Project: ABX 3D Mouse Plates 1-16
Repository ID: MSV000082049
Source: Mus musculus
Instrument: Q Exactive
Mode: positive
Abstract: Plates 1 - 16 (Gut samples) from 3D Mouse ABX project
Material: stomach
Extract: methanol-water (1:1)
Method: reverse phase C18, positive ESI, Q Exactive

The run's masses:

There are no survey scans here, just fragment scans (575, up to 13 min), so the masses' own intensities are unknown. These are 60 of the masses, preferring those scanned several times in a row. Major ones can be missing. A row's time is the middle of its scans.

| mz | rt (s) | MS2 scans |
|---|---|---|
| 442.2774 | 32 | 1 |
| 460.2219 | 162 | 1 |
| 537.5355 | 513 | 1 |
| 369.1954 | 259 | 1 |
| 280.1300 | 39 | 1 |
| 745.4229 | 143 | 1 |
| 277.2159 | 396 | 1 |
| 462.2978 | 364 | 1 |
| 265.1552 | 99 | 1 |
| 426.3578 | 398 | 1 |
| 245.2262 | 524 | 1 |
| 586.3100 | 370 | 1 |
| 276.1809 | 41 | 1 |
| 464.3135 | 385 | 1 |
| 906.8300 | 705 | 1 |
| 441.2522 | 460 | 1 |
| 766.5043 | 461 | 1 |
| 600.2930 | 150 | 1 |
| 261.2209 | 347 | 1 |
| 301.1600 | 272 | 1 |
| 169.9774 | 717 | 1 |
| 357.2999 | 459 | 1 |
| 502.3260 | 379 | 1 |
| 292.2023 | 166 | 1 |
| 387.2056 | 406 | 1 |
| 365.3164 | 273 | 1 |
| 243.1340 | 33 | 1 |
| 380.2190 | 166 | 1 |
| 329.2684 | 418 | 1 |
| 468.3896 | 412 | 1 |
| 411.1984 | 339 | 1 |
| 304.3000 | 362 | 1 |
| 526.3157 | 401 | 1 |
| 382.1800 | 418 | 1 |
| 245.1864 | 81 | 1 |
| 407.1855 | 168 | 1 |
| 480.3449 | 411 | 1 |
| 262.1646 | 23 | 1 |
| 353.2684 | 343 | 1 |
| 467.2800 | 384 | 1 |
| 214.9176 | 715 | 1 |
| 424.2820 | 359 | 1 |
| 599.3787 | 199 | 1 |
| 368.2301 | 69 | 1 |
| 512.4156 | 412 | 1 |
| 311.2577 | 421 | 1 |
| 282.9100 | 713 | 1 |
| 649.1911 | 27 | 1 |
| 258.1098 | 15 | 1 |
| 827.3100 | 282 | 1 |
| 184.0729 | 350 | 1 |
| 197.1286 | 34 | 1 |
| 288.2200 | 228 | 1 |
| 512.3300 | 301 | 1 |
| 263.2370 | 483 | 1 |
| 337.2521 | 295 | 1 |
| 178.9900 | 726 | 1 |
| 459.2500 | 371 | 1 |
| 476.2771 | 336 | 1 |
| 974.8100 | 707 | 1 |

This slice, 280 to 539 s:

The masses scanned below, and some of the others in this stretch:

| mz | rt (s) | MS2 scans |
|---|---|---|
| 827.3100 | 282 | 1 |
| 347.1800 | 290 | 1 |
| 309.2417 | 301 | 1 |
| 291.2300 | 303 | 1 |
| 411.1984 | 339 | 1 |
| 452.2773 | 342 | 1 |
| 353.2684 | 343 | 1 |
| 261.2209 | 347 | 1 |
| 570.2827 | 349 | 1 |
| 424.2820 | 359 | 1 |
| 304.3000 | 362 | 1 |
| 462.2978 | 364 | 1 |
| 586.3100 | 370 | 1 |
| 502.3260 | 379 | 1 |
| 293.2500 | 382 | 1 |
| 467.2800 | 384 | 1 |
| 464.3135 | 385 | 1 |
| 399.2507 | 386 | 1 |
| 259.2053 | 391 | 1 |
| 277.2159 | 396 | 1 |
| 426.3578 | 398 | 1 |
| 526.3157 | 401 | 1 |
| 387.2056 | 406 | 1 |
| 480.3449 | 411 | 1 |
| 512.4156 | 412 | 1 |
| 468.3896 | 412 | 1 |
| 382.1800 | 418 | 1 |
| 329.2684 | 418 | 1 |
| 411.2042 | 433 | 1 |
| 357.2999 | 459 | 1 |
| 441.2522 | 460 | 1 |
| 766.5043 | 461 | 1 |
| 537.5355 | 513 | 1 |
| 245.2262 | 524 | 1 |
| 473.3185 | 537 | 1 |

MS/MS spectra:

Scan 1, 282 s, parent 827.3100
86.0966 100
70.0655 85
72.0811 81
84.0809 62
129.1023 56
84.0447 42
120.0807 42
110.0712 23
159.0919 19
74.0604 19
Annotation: Low-mass fragments fit 159.0919 C10H11N2+, 129.1023 C6H13N2O+, 120.0807 C8H10N+, 110.0712 C5H8N3+, 86.0966 C5H12N+, 84.0809 C5H10N+, 84.0447 C4H6NO+, 74.0604 C3H8NO+, 72.0811 C4H10N+, 70.0655 C4H8N+. No confident formula. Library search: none.

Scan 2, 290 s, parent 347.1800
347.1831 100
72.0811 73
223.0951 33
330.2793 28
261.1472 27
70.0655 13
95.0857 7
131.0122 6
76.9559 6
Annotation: Low-mass fragments fit 95.0857 C7H11+, 72.0811 C4H10N+, 70.0655 C4H8N+. No confident formula. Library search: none.

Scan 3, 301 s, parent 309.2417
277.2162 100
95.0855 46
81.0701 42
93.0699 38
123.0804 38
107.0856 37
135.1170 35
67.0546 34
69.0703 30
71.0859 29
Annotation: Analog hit: FA 18:1;O methyl ester | [M+H-H2O]+ | delta +13.9793 | +O -H2. (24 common, 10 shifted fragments) Ion formula C19H33O3+. Most simply CH2 oxidized to a carbonyl, position undetermined. The link is tentative.
Peak assignments: 277.2162: C18H29O2+ (loss of CH4O) | 135.1170: C10H15+ | 123.0804: C8H11O+ | 107.0856: C8H11+ | 95.0855: C7H11+ | 93.0699: C7H9+ | 81.0701: C6H9+ | 71.0859: C5H11+ | 69.0703: C5H9+ | 67.0546: C5H7+

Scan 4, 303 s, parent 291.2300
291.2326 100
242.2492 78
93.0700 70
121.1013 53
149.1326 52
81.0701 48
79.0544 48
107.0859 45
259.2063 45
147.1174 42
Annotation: Ion formula C19H31O2+; adduct and structure open. Likely class: Fatty Acyls.
Peak assignments: 291.2326: precursor | 259.2063: C18H27O+ (loss of CH4O) | 149.1326: C11H17+ | 147.1174: C11H15+ | 121.1013: C9H13+ | 107.0859: C8H11+ | 93.0700: C7H9+ | 81.0701: C6H9+ | 79.0544: C6H7+

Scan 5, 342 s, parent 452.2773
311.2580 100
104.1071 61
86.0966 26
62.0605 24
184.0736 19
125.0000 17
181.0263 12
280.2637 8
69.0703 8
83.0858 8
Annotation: Ion formula C21H43NO7P+; adduct and structure open. Likely class: Glycerophospholipids.
Peak assignments: 311.2580: C19H35O3+ | 280.2637: C18H34NO+ | 184.0736: C5H15NO4P+ | 181.0263: C5H10O5P+ | 125.0000: C2H6O4P+ | 104.1071: C5H14NO+ | 86.0966: C5H12N+ | 83.0858: C6H11+ | 69.0703: C5H9+ | 62.0605: C2H8NO+

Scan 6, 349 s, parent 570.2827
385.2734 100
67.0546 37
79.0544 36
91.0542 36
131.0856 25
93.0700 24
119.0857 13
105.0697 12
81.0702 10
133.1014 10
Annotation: Ion formula C28H45NO9P+; adduct and structure open. Likely class: Glycerophospholipids.
Peak assignments: 133.1014: C10H13+ | 131.0856: C10H11+ | 119.0857: C9H11+ | 105.0697: C8H9+ | 93.0700: C7H9+ | 91.0542: C7H7+ | 81.0702: C6H9+ | 79.0544: C6H7+ | 67.0546: C5H7+

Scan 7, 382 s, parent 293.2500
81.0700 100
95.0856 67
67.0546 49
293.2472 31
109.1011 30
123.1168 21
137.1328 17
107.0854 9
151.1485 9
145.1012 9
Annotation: Ion formula probably C19H33O2+.
Peak assignments: 293.2472: precursor | 151.1485: C11H19+ | 145.1012: C11H13+ | 137.1328: C10H17+ | 123.1168: C9H15+ | 109.1011: C8H13+ | 107.0854: C8H11+ | 95.0856: C7H11+ | 81.0700: C6H9+ | 67.0546: C5H7+

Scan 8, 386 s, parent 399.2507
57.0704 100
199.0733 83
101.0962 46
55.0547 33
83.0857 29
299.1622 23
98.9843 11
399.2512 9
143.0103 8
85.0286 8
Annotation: Ion formula C18H40O7P+; adduct and structure open. Likely class: Organic phosphoric acids and derivatives.
Peak assignments: 399.2512: precursor | 299.1622: C12H28O6P+ | 199.0733: C6H16O5P+ | 143.0103: C2H8O5P+ | 101.0962: C6H13O+ | 98.9843: H4O4P+ | 85.0286: C4H5O2+ | 83.0857: C6H11+ | 57.0704: C4H9+ | 55.0547: C4H7+

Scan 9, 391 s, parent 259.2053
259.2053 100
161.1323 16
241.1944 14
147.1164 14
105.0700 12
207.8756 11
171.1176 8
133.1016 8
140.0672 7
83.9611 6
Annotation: Ion formula C18H27O+; adduct and structure open.
Peak assignments: 259.2053: precursor | 241.1944: C18H25+ (loss of H2O) | 171.1176: C13H15+ (loss of C5H12O) | 161.1323: C12H17+ (loss of C6H10O) | 147.1164: C11H15+ | 133.1016: C10H13+ | 105.0700: C8H9+
Possible structures (probability): Bolandiol, CC12CCC3C4CCC(O)C=C4CCC3C1CCC2O as [M+H-H2O]+ (9%) | CC12CCC3C4CCCC=C4CCC3C1CCC2=O as [M+H]+ (8%) | CC12CCC3C4CC=CCC4CCC3C1CCC2=O as [M+H]+ (in silico) (3%) | something else (80%)

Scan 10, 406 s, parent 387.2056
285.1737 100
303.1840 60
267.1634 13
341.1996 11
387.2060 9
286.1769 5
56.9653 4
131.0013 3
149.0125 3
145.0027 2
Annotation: Losses from the precursor: CH2O2 to 341.1996. Ranked ion formulas (unconfirmed): C16H37O6P2+, score 0.41; C17H31N4O4S+, score 0.30. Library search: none.

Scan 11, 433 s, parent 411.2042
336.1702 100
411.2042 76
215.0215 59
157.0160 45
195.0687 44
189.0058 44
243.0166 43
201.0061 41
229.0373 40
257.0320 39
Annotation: Likely metal adduct ion.

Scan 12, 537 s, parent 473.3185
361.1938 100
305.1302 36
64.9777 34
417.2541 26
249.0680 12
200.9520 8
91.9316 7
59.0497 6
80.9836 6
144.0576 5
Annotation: Ion C29H46O3P+, likely [M+H]+ of C29H45O3P; structure open. Likely class: Benzene and substituted derivatives.
Peak assignments: 417.2541: C25H38O3P+ (loss of C4H8) | 361.1938: C21H30O3P+ | 305.1302: C17H22O3P+ | 249.0680: C13H14O3P+
Possible structures for C29H45O3P [M+H]+ (probability): CC(C)(C)c1ccc(OP(C)(=O)Oc2ccc(C(C)(C)C)cc2C(C)(C)C)c(C(C)(C)C)c1 (25%) | bis(2,4-ditert-butylphenyl) methyl phosphite, COP(Oc1ccc(C(C)(C)C)cc1C(C)(C)C)Oc1ccc(C(C)(C)C)cc1C(C)(C)C (14%) | Cc1cc(C(C)(C)C)c(OP(O)Oc2ccc(C(C)(C)C)cc2C(C)(C)C)c(C(C)(C)C)c1 (11%) | something else (50%)

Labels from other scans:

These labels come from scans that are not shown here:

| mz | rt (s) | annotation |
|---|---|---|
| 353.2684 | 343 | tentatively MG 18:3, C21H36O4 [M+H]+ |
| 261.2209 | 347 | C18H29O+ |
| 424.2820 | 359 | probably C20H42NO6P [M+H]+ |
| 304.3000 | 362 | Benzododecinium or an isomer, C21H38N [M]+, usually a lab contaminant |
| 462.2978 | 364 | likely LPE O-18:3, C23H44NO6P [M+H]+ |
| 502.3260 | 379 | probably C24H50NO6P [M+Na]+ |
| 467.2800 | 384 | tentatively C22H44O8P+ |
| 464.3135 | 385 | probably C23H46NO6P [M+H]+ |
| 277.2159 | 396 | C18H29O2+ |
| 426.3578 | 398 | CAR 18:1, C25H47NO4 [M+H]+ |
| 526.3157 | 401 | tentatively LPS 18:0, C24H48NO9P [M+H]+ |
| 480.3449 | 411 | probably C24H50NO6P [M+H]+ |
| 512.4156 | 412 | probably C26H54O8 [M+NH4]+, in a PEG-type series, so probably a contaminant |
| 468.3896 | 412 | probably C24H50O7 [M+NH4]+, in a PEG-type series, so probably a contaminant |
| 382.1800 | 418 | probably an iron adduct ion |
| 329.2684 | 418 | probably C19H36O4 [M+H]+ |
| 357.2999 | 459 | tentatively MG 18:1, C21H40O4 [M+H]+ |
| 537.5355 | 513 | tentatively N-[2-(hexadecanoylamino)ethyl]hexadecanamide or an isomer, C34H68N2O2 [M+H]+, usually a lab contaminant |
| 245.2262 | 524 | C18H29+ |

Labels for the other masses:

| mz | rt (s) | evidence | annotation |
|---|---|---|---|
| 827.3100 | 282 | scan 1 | unknown |
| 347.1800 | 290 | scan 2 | unknown |
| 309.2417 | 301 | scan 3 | C19H33O3+ |
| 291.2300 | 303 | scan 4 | C19H31O2+ |
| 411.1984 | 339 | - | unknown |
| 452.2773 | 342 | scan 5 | C21H43NO7P+ |
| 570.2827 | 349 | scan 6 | C28H45NO9P+ |
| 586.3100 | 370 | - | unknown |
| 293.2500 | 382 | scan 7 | tentatively C19H33O2+ |
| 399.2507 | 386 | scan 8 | C18H40O7P+ |
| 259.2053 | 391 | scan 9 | C18H27O+ |
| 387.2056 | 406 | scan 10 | unknown |
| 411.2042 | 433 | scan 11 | probably a metal adduct ion |
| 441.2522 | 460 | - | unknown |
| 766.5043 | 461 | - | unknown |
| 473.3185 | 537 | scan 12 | probably C29H45O3P [M+H]+ |